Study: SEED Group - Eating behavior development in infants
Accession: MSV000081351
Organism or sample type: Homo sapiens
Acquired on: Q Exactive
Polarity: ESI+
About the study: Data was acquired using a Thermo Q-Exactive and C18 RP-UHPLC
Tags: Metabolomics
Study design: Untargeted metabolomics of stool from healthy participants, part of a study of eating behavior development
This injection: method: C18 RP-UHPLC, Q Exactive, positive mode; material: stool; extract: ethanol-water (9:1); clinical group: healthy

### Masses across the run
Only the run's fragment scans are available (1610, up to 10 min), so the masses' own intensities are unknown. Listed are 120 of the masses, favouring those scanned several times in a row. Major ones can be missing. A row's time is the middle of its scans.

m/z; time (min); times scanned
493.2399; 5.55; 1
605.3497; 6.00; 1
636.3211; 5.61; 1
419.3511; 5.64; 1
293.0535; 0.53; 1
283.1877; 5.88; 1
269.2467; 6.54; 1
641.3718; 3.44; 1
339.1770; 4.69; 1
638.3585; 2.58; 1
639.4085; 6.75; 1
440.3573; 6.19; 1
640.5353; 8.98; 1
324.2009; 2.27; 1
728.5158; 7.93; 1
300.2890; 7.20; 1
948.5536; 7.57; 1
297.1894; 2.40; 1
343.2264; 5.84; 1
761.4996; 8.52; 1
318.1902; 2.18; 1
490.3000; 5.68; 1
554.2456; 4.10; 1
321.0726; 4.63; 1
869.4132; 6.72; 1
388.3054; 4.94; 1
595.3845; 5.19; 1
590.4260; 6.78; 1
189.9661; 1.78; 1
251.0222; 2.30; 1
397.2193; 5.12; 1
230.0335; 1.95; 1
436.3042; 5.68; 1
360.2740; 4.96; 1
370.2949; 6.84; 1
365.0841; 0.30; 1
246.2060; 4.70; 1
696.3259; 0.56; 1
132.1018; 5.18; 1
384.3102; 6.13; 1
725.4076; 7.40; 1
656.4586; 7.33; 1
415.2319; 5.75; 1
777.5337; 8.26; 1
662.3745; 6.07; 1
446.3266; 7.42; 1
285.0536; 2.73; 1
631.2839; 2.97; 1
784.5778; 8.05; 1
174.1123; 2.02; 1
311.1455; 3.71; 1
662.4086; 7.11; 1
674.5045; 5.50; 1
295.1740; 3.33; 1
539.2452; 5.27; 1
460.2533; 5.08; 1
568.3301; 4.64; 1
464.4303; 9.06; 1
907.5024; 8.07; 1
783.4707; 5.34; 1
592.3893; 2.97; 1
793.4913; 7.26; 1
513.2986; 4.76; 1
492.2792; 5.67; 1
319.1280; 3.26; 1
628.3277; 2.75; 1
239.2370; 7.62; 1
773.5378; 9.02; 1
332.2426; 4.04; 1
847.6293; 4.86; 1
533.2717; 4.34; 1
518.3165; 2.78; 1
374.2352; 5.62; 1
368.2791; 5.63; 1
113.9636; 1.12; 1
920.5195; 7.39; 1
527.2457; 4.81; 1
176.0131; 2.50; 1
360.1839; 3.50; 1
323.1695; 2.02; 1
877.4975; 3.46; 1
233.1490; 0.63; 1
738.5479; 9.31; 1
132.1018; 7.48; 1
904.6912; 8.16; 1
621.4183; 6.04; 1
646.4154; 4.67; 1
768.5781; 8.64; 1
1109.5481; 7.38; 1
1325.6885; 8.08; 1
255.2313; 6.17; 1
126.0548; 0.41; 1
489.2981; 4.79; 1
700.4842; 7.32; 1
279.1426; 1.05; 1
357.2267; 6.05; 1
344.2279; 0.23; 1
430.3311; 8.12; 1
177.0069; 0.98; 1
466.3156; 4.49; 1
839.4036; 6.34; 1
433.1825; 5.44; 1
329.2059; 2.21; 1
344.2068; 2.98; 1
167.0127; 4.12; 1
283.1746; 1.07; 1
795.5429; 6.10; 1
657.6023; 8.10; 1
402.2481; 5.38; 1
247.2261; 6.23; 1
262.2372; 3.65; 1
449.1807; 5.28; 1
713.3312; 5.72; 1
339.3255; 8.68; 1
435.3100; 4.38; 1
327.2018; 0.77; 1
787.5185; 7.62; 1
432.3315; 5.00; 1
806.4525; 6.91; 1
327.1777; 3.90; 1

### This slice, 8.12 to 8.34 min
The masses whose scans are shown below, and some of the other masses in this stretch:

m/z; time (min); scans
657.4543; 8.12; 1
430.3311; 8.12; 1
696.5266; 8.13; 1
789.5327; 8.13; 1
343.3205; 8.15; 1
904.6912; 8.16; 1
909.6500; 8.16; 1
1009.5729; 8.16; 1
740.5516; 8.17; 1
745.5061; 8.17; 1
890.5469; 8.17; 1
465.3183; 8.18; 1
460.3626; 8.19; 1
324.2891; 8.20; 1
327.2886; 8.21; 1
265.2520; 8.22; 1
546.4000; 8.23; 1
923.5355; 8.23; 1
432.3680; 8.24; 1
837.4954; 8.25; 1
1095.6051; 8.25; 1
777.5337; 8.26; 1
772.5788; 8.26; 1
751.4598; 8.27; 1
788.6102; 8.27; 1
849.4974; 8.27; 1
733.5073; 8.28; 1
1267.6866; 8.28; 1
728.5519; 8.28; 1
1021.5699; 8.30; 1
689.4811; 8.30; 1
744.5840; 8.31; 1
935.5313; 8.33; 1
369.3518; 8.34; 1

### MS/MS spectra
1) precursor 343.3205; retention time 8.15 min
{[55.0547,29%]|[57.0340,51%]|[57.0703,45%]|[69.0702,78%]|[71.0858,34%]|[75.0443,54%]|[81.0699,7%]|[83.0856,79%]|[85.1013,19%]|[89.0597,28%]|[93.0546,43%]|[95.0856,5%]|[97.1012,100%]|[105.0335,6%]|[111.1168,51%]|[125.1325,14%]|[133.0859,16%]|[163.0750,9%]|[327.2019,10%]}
Likely the lipid MG O-18:1 (C21H42O3, [M+H]+).
Peaks:
  55.0547: C4H7+
  57.0340: C3H5O+
  57.0703: C4H9+
  69.0702: C5H9+
  71.0858: C5H11+
  75.0443: C3H7O2+
  81.0699: C6H9+
  83.0856: C6H11+
  85.1013: C6H13+
  93.0546: C3H9O3+
  95.0856: C7H11+
  97.1012: C7H13+
  111.1168: C8H15+
  125.1325: C9H17+

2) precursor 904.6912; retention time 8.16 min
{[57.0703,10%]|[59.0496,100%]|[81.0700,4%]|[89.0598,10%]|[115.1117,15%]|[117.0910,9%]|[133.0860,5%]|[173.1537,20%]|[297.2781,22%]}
Ion formula probably C46H98NO15+.
Peaks:
  57.0703: C4H9+
  59.0496: C3H7O+
  81.0700: C6H9+
  89.0598: C4H9O2+
  115.1117: C7H15O+
  117.0910: C6H13O2+
  173.1537: C10H21O2+
  297.2781: C19H37O2+

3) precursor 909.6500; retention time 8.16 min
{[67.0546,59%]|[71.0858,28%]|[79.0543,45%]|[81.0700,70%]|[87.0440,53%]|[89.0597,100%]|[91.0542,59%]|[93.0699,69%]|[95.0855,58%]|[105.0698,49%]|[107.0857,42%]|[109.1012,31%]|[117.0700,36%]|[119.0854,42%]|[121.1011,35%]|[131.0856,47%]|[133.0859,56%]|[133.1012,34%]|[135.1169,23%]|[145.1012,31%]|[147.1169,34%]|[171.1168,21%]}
Fragments with one fitting formula: 171.1168 C13H15+, 147.1169 C11H15+, 145.1012 C11H13+, 135.1169 C10H15+, 131.0856 C10H11+, 119.0854 C9H11+, 117.0700 C9H9+, 109.1012 C8H13+, 107.0857 C8H11+, 105.0698 C8H9+, 95.0855 C7H11+, 93.0699 C7H9+, 91.0542 C7H7+, 89.0597 C4H9O2+, 87.0440 C4H7O2+, 81.0700 C6H9+, 79.0543 C6H7+, 71.0858 C5H11+, 67.0546 C5H7+.

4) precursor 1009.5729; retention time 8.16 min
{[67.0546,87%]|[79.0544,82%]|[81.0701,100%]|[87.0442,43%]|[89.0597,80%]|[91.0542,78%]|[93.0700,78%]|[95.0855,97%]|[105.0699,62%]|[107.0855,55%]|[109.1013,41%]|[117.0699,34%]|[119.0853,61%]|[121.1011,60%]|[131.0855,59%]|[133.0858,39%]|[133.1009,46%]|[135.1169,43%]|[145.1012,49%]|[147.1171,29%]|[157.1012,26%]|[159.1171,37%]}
Fragments with one fitting formula: 159.1171 C12H15+, 157.1012 C12H13+, 147.1171 C11H15+, 145.1012 C11H13+, 135.1169 C10H15+, 131.0855 C10H11+, 119.0853 C9H11+, 117.0699 C9H9+, 109.1013 C8H13+, 107.0855 C8H11+, 105.0699 C8H9+, 95.0855 C7H11+, 93.0700 C7H9+, 91.0542 C7H7+, 89.0597 C4H9O2+, 87.0442 C4H7O2+, 81.0701 C6H9+, 79.0544 C6H7+, 67.0546 C5H7+.

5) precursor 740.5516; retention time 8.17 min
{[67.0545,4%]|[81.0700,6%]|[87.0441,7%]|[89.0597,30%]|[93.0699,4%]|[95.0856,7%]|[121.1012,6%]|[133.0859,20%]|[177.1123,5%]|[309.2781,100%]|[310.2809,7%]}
Ion C38H78NO12+, likely [M+NH4]+ of C38H74O12; structure open.
Candidates for C38H74O12 [M+NH4]+, with the chance of each:
  CCCCCCCCC=CCCCCCCCC(=O)OCCOCCOCCOCCOCCOCCOCCOCCOCCOCCO (in silico): 0.19
  something else: 0.81
Peaks:
  67.0545: C5H7+
  81.0700: C6H9+
  87.0441: C4H7O2+
  89.0597: C4H9O2+
  93.0699: C7H9+
  95.0856: C7H11+
  177.1123: C8H17O4+
  309.2781: C20H37O2+

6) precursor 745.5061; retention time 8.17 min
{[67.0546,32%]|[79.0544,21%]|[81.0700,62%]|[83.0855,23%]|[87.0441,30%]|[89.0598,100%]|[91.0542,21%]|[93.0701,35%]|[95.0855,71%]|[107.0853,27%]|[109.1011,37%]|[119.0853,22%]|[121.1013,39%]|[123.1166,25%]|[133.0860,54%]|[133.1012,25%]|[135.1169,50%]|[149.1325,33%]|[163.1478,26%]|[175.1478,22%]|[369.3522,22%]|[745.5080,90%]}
Elutes with scan 5, and the two masses fit one molecule, C38H74O12, as [M+NH4]+ there and [M+Na]+ here. So this ion is probably C38H74NaO12+.
Peaks:
  67.0546: C5H7+
  79.0544: C6H7+
  81.0700: C6H9+
  83.0855: C6H11+
  87.0441: C4H7O2+
  89.0598: C4H9O2+
  91.0542: C7H7+
  93.0701: C7H9+
  95.0855: C7H11+
  107.0853: C8H11+
  109.1011: C8H13+
  119.0853: C9H11+
  123.1166: C9H15+
  135.1169: C10H15+
  149.1325: C11H17+
  163.1478: C12H19+
  175.1478: C13H19+
  369.3522: C27H45+
  745.5080: C38H74NaO12+ (precursor)

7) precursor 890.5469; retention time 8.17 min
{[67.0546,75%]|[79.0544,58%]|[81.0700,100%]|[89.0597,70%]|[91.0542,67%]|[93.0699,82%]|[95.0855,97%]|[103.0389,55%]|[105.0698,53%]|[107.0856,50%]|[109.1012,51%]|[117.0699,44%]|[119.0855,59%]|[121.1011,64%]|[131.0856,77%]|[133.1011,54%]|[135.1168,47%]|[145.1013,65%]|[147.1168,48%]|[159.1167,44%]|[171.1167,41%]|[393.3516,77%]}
Fragments with one fitting formula: 171.1167 C13H15+, 159.1167 C12H15+, 147.1168 C11H15+, 145.1013 C11H13+, 135.1168 C10H15+, 131.0856 C10H11+, 119.0855 C9H11+, 117.0699 C9H9+, 109.1012 C8H13+, 107.0856 C8H11+, 105.0698 C8H9+, 103.0389 C4H7O3+, 95.0855 C7H11+, 93.0699 C7H9+, 91.0542 C7H7+, 89.0597 C4H9O2+, 81.0700 C6H9+, 79.0544 C6H7+, 67.0546 C5H7+.

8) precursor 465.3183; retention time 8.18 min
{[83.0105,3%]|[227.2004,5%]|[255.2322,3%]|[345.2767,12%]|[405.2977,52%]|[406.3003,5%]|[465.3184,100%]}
Ion C25H46NaO6+, likely [M+Na]+ of C25H46O6; structure open.
Peaks:
  83.0105: C2H4NaO2+
  227.2004: C14H27O2+
  255.2322: C16H31O2+
  345.2767: C21H38NaO2+
  405.2977: C23H42NaO4+ (C2H4O2 lost)
  465.3184: C25H46NaO6+ (precursor)

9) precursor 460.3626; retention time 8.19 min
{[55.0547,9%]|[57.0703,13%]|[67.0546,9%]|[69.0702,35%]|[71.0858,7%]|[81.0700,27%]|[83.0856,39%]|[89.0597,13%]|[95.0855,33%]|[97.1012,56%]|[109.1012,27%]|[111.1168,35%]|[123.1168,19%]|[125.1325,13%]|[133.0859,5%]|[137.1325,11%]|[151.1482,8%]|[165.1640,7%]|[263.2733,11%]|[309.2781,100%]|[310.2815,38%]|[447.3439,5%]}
Comes out with scan 8, and the two masses fit one molecule, C25H46O6, as [M+Na]+ there and [M+NH4]+ here. That would make the ion C25H50NO6+.
Peaks:
  55.0547: C4H7+
  57.0703: C4H9+
  67.0546: C5H7+
  69.0702: C5H9+
  71.0858: C5H11+
  81.0700: C6H9+
  83.0856: C6H11+
  95.0855: C7H11+
  97.1012: C7H13+
  109.1012: C8H13+
  111.1168: C8H15+
  123.1168: C9H15+
  125.1325: C9H17+
  137.1325: C10H17+
  151.1482: C11H19+
  165.1640: C12H21+
  263.2733: C19H35+
  309.2781: C20H37O2+

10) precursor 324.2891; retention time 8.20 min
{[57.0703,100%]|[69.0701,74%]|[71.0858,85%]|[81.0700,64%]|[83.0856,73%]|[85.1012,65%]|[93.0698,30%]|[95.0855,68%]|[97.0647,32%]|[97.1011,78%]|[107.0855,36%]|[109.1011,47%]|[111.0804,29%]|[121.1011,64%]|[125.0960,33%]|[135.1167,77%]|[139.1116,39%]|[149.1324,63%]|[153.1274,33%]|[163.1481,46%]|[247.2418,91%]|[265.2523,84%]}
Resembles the [M+H]+ spectrum of FA 18:1 amide (m/z 282.2791); the precursor differs by +C2H2O. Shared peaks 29, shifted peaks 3. That gives C20H37NO2 ([M+H]+). Suggests an acetyl group added. The scaffold is a hypothesis.
Peaks:
  57.0703: C4H9+
  69.0701: C5H9+
  71.0858: C5H11+
  81.0700: C6H9+
  83.0856: C6H11+
  85.1012: C6H13+
  93.0698: C7H9+
  95.0855: C7H11+
  97.0647: C6H9O+
  97.1011: C7H13+
  107.0855: C8H11+
  109.1011: C8H13+
  111.0804: C7H11O+
  125.0960: C8H13O+
  135.1167: C10H15+
  139.1116: C9H15O+
  149.1324: C11H17+
  153.1274: C10H17O+
  163.1481: C12H19+
  247.2418: C18H31+ (C2H7NO2 lost)
  265.2523: C18H33O+ (C2H5NO lost)

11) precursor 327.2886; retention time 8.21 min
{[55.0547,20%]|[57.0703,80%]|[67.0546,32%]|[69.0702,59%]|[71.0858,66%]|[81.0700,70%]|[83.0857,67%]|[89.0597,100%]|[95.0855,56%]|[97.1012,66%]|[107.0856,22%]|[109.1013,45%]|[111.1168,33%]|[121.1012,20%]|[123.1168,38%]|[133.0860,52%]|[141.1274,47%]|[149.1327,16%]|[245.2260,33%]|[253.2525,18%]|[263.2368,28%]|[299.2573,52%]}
Ion formula C20H39O3+; adduct and structure open.
Candidates for C20H38O3 [M+H]+, with the chance of each:
  ethyl 8-(3-octyloxiran-2-yl)octanoate, CCCCCCCCC1OC1CCCCCCCC(=O)OCC: 0.05
  something else: 0.95
Peaks:
  55.0547: C4H7+
  57.0703: C4H9+
  67.0546: C5H7+
  69.0702: C5H9+
  71.0858: C5H11+
  81.0700: C6H9+
  83.0857: C6H11+
  95.0855: C7H11+
  97.1012: C7H13+
  107.0856: C8H11+
  109.1013: C8H13+
  111.1168: C8H15+
  123.1168: C9H15+
  141.1274: C9H17O+
  149.1327: C11H17+
  245.2260: C18H29+
  253.2525: C17H33O+ (C3H6O2 lost)
  263.2368: C18H31O+
  299.2573: C18H35O3+ (C2H4 lost)

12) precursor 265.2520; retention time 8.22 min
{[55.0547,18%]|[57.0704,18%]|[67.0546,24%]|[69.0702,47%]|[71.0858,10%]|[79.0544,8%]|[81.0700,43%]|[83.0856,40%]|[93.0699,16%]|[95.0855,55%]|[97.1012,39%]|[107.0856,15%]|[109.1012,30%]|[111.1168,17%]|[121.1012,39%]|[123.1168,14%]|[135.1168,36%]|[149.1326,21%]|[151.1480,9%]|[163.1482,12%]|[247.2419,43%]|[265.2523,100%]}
Ion formula C18H33O+; adduct and structure open. Class: Fatty Acyls.
Peaks:
  55.0547: C4H7+
  57.0704: C4H9+
  67.0546: C5H7+
  69.0702: C5H9+
  71.0858: C5H11+
  79.0544: C6H7+
  81.0700: C6H9+
  83.0856: C6H11+
  93.0699: C7H9+
  95.0855: C7H11+
  97.1012: C7H13+
  107.0856: C8H11+
  109.1012: C8H13+
  111.1168: C8H15+
  123.1168: C9H15+
  135.1168: C10H15+
  149.1326: C11H17+
  151.1480: C11H19+
  163.1482: C12H19+
  247.2419: C18H31+ (H2O lost)
  265.2523: C18H33O+ (precursor)

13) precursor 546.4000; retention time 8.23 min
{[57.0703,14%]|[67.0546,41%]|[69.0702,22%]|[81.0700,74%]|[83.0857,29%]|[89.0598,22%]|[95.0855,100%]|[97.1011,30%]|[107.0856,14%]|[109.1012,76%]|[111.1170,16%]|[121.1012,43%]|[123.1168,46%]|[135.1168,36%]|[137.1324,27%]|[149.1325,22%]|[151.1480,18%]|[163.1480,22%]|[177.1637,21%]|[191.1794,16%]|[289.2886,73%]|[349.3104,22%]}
Ion C29H56NO8+, likely [M+NH4]+ of C29H52O8; structure open. Class: Carboxylic acids and derivatives.
Peaks:
  57.0703: C4H9+
  67.0546: C5H7+
  69.0702: C5H9+
  81.0700: C6H9+
  83.0857: C6H11+
  95.0855: C7H11+
  97.1011: C7H13+
  107.0856: C8H11+
  109.1012: C8H13+
  111.1170: C8H15+
  123.1168: C9H15+
  135.1168: C10H15+
  137.1324: C10H17+
  149.1325: C11H17+
  151.1480: C11H19+
  163.1480: C12H19+
  177.1637: C13H21+
  191.1794: C14H23+
  289.2886: C21H37+
  349.3104: C23H41O2+

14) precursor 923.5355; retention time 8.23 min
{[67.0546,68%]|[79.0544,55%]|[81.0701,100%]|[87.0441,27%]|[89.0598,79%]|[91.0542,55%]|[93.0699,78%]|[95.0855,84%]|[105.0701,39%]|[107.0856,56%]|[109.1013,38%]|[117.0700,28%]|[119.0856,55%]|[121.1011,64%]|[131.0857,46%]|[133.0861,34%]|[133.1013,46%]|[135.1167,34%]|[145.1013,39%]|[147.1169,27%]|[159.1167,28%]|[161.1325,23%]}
Fragments with one fitting formula: 161.1325 C12H17+, 159.1167 C12H15+, 147.1169 C11H15+, 145.1013 C11H13+, 135.1167 C10H15+, 131.0857 C10H11+, 119.0856 C9H11+, 117.0700 C9H9+, 109.1013 C8H13+, 107.0856 C8H11+, 105.0701 C8H9+, 95.0855 C7H11+, 93.0699 C7H9+, 91.0542 C7H7+, 89.0598 C4H9O2+, 87.0441 C4H7O2+, 81.0701 C6H9+, 79.0544 C6H7+, 67.0546 C5H7+.

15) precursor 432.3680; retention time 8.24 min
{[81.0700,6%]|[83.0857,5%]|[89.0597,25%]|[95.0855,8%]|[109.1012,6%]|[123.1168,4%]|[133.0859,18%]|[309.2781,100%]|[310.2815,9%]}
Ion formula C24H50NO5+; adduct and structure open. Some main peaks are unassigned, so the spectrum may be mixed.

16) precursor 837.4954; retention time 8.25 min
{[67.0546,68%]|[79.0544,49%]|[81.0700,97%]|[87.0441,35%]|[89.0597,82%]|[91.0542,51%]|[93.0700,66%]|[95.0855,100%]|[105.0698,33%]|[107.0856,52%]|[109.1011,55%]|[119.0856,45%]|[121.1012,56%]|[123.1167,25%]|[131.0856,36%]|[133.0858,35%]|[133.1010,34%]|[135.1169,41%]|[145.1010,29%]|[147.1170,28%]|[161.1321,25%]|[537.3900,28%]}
Fragments with one fitting formula: 161.1321 C12H17+, 147.1170 C11H15+, 145.1010 C11H13+, 135.1169 C10H15+, 131.0856 C10H11+, 123.1167 C9H15+, 119.0856 C9H11+, 109.1011 C8H13+, 107.0856 C8H11+, 105.0698 C8H9+, 95.0855 C7H11+, 93.0700 C7H9+, 91.0542 C7H7+, 89.0597 C4H9O2+, 87.0441 C4H7O2+, 81.0700 C6H9+, 79.0544 C6H7+, 67.0546 C5H7+.

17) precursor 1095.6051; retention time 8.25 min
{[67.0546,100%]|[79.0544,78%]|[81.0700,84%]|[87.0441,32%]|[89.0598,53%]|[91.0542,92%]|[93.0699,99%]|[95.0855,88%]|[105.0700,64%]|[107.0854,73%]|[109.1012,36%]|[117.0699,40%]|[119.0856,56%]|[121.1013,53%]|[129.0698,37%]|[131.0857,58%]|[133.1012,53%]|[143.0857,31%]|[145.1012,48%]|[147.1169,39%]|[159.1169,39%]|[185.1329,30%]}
Fragments with one fitting formula: 159.1169 C12H15+, 147.1169 C11H15+, 145.1012 C11H13+, 143.0857 C11H11+, 131.0857 C10H11+, 129.0698 C10H9+, 119.0856 C9H11+, 117.0699 C9H9+, 109.1012 C8H13+, 107.0854 C8H11+, 105.0700 C8H9+, 95.0855 C7H11+, 93.0699 C7H9+, 91.0542 C7H7+, 89.0598 C4H9O2+, 87.0441 C4H7O2+, 81.0700 C6H9+, 79.0544 C6H7+, 67.0546 C5H7+.

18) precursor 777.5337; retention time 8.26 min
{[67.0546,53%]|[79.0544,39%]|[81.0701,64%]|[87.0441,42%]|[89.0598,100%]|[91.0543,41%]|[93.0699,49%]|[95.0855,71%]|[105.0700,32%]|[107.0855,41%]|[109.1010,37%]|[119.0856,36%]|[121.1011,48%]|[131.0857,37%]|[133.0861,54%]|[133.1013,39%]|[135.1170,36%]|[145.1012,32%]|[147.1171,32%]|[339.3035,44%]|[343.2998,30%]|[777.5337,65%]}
Ion formula probably C39H78NaO13+. Another ion of the same compound would help confirm this.
Peaks:
  67.0546: C5H7+
  79.0544: C6H7+
  81.0701: C6H9+
  87.0441: C4H7O2+
  89.0598: C4H9O2+
  91.0543: C7H7+
  93.0699: C7H9+
  95.0855: C7H11+
  105.0700: C8H9+
  107.0855: C8H11+
  109.1010: C8H13+
  119.0856: C9H11+
  131.0857: C10H11+
  135.1170: C10H15+
  145.1012: C11H13+
  147.1171: C11H15+
  343.2998: C24H39O+
  777.5337: C39H78NaO13+ (precursor)

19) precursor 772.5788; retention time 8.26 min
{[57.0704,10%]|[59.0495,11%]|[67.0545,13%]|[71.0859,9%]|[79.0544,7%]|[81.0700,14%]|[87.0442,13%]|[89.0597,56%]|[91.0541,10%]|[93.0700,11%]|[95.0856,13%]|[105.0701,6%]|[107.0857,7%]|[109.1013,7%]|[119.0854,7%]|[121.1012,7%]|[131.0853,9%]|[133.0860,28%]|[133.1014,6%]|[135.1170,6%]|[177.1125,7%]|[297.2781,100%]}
Ion formula probably C39H82NO13+.
Candidates for C39H78O13 [M+NH4]+, with the chance of each:
  CCCCCCCCCCCCCCCCC(=O)OCCOCCOCCOCCOCCOCCOCCOCCOCCOCCOCCO (in silico): 0.20
  something else: 0.80
Peaks:
  57.0704: C4H9+
  59.0495: C3H7O+
  67.0545: C5H7+
  71.0859: C5H11+
  79.0544: C6H7+
  81.0700: C6H9+
  87.0442: C4H7O2+
  89.0597: C4H9O2+
  91.0541: C7H7+
  93.0700: C7H9+
  95.0856: C7H11+
  105.0701: C8H9+
  107.0857: C8H11+
  109.1013: C8H13+
  119.0854: C9H11+
  131.0853: C10H11+
  135.1170: C10H15+
  177.1125: C8H17O4+
  297.2781: C19H37O2+

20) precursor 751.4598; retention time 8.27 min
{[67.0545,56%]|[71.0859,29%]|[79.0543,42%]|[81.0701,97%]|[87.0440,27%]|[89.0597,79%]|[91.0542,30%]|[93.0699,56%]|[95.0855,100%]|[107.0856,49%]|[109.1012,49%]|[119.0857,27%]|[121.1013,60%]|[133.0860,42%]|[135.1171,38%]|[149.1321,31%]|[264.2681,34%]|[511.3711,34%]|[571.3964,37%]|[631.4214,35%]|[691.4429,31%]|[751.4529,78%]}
Neutral losses: C6H12O6 to 571.3964. Fragments with one fitting formula: 149.1321 C11H17+, 135.1171 C10H15+, 119.0857 C9H11+, 109.1012 C8H13+, 107.0856 C8H11+, 95.0855 C7H11+, 93.0699 C7H9+, 91.0542 C7H7+, 89.0597 C4H9O2+, 87.0440 C4H7O2+, 81.0701 C6H9+, 79.0543 C6H7+, 71.0859 C5H11+, 67.0545 C5H7+.

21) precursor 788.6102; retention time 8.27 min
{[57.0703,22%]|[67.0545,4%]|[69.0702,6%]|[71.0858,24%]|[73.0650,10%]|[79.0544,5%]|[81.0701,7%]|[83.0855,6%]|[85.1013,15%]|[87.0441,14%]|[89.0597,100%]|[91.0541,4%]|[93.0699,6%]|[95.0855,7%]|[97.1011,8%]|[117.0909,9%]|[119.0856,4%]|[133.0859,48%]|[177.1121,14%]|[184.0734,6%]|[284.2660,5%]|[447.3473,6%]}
Ion C40H86NO13+, likely [M+NH4]+ of C40H82O13; structure open. Class: Organooxygen compounds.
Peaks:
  57.0703: C4H9+
  67.0545: C5H7+
  69.0702: C5H9+
  71.0858: C5H11+
  73.0650: C4H9O+
  79.0544: C6H7+
  81.0701: C6H9+
  83.0855: C6H11+
  85.1013: C6H13+
  87.0441: C4H7O2+
  89.0597: C4H9O2+
  91.0541: C7H7+
  93.0699: C7H9+
  95.0855: C7H11+
  97.1011: C7H13+
  117.0909: C6H13O2+
  119.0856: C9H11+
  177.1121: C8H17O4+

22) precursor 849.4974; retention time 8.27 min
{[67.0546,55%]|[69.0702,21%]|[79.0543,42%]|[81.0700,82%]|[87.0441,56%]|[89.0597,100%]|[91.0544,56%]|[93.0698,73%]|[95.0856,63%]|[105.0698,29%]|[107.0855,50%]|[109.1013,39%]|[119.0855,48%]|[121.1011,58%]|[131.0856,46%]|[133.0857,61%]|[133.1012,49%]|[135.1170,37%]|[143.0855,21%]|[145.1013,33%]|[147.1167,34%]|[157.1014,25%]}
Fragments with one fitting formula: 157.1014 C12H13+, 147.1167 C11H15+, 145.1013 C11H13+, 143.0855 C11H11+, 135.1170 C10H15+, 131.0856 C10H11+, 119.0855 C9H11+, 109.1013 C8H13+, 107.0855 C8H11+, 105.0698 C8H9+, 95.0856 C7H11+, 93.0698 C7H9+, 91.0544 C7H7+, 89.0597 C4H9O2+, 87.0441 C4H7O2+, 81.0700 C6H9+, 79.0543 C6H7+, 69.0702 C5H9+, 67.0546 C5H7+.

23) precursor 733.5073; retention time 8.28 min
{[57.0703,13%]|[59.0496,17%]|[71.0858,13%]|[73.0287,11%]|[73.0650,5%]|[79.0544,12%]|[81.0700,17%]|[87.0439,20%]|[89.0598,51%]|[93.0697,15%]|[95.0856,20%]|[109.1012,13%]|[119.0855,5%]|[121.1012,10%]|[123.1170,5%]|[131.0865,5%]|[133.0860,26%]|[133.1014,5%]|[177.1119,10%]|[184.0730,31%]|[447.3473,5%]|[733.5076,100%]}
Fragments with one fitting formula: 123.1170 C9H15+, 119.0855 C9H11+, 109.1012 C8H13+, 95.0856 C7H11+, 93.0697 C7H9+, 89.0598 C4H9O2+, 87.0439 C4H7O2+, 81.0700 C6H9+, 79.0544 C6H7+, 73.0650 C4H9O+, 73.0287 C3H5O2+, 71.0858 C5H11+, 59.0496 C3H7O+, 57.0703 C4H9+.

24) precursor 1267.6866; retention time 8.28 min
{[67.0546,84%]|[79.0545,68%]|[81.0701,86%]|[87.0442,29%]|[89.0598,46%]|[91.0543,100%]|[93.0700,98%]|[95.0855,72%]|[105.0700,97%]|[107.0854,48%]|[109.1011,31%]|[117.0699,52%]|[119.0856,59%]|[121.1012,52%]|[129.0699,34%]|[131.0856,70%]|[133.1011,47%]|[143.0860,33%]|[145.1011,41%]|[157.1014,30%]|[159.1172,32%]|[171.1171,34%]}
Fragments with one fitting formula: 171.1171 C13H15+, 159.1172 C12H15+, 157.1014 C12H13+, 145.1011 C11H13+, 143.0860 C11H11+, 131.0856 C10H11+, 129.0699 C10H9+, 119.0856 C9H11+, 117.0699 C9H9+, 109.1011 C8H13+, 107.0854 C8H11+, 105.0700 C8H9+, 95.0855 C7H11+, 93.0700 C7H9+, 91.0543 C7H7+, 89.0598 C4H9O2+, 87.0442 C4H7O2+, 81.0701 C6H9+, 79.0545 C6H7+, 67.0546 C5H7+.

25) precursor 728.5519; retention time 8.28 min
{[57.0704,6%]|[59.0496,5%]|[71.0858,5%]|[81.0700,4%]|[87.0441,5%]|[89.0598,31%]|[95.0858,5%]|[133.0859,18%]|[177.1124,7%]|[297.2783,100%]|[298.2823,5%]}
Ion C37H78NO12+, likely [M+NH4]+ of C37H74O12; structure open.
Candidates for C37H74O12 [M+NH4]+, with the chance of each:
  CCCCCCCCCCCCCCCCC(=O)OCCOCCOCCOCCOCCOCCOCCOCCOCCOCCO (in silico): 0.19
  something else: 0.81
Peaks:
  57.0704: C4H9+
  59.0496: C3H7O+
  71.0858: C5H11+
  81.0700: C6H9+
  87.0441: C4H7O2+
  89.0598: C4H9O2+
  95.0858: C7H11+
  177.1124: C8H17O4+
  297.2783: C19H37O2+

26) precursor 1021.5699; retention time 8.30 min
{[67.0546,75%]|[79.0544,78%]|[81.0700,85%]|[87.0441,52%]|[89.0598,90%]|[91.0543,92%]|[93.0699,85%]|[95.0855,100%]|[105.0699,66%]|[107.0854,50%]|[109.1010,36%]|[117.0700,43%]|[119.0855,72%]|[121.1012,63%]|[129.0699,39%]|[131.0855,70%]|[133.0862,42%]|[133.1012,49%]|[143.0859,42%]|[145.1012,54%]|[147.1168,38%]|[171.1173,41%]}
Fragments with one fitting formula: 171.1173 C13H15+, 147.1168 C11H15+, 145.1012 C11H13+, 143.0859 C11H11+, 131.0855 C10H11+, 129.0699 C10H9+, 119.0855 C9H11+, 117.0700 C9H9+, 109.1010 C8H13+, 107.0854 C8H11+, 105.0699 C8H9+, 95.0855 C7H11+, 93.0699 C7H9+, 91.0543 C7H7+, 89.0598 C4H9O2+, 87.0441 C4H7O2+, 81.0700 C6H9+, 79.0544 C6H7+, 67.0546 C5H7+.

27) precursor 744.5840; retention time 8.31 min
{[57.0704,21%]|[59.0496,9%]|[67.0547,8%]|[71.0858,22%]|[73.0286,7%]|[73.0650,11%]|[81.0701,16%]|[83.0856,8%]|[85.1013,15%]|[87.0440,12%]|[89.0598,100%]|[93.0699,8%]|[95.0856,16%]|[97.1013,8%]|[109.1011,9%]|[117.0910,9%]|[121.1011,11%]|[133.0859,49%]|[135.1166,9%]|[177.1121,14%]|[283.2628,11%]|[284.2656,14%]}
Tentatively CCCCCCCCCCCCCCCCOCCOCCOCCOCCOCCOCCOCCOCCOCCOCCOCCO or a related isomer (C38H78O12, [M+NH4]+).
Peaks:
  57.0704: C4H9+
  59.0496: C3H7O+
  67.0547: C5H7+
  71.0858: C5H11+
  73.0286: C3H5O2+
  73.0650: C4H9O+
  81.0701: C6H9+
  83.0856: C6H11+
  85.1013: C6H13+
  87.0440: C4H7O2+
  89.0598: C4H9O2+
  93.0699: C7H9+
  95.0856: C7H11+
  97.1013: C7H13+
  109.1011: C8H13+
  117.0910: C6H13O2+
  135.1166: C10H15+
  177.1121: C8H17O4+
  283.2628: C18H35O2+

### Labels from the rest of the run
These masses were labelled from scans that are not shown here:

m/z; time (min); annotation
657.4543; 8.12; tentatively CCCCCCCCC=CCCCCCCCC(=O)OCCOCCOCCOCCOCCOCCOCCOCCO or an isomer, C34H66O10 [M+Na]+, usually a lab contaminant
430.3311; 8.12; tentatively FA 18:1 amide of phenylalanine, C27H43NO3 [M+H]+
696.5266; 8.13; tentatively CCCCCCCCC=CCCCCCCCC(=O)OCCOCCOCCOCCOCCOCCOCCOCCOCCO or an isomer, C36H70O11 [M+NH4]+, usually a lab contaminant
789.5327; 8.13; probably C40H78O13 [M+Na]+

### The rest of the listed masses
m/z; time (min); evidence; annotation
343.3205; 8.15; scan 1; likely MG O-18:1, C21H42O3 [M+H]+
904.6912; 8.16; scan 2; tentatively C46H98NO15+
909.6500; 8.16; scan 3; unlabelled
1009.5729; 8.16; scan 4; unlabelled
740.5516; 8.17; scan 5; probably C38H74O12 [M+NH4]+
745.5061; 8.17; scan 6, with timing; probably [M+Na]+ of the molecule that gives 740.5516 (C38H74O12)
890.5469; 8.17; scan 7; unlabelled
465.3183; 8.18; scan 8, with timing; probably [M+Na]+ of the molecule that gives 460.3626 (C25H46O6)
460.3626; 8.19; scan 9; probably C25H46O6 [M+NH4]+
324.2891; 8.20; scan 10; probably C20H37NO2 [M+H]+
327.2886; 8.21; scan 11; C20H39O3+
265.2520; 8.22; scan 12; C18H33O+
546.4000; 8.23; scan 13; probably C29H52O8 [M+NH4]+
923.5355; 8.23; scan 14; unlabelled
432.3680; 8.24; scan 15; probably C24H50NO5+ (the spectrum may be mixed)
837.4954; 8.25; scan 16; unlabelled
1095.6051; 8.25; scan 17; unlabelled
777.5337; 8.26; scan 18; tentatively C39H78NaO13+
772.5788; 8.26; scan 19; tentatively C39H82NO13+
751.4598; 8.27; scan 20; unlabelled
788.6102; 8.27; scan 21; probably C40H82O13 [M+NH4]+
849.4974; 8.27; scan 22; unlabelled
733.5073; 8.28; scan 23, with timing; probably [M+Na]+ of the molecule that gives 728.5519 (C37H74O12)
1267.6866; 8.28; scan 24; unlabelled
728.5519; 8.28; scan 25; probably C37H74O12 [M+NH4]+
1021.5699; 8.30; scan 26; unlabelled
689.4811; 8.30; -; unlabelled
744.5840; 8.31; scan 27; tentatively CCCCCCCCCCCCCCCCOCCOCCOCCOCCOCCOCCOCCOCCOCCOCCOCCO or an isomer, C38H78O12 [M+NH4]+, usually a lab contaminant
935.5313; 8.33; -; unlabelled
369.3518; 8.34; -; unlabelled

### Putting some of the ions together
- At 8.17 min, 2 masses probably come from one molecule, C38H74O12: 740.5516 [M+NH4]+ and 745.5061 [M+Na]+.
- At 8.19 min, 2 masses probably come from one molecule, C25H46O6: 460.3626 [M+NH4]+ and 465.3183 [M+Na]+.
- At 8.28 min, 2 masses probably come from one molecule, C37H74O12: 728.5519 [M+NH4]+ and 733.5073 [M+Na]+.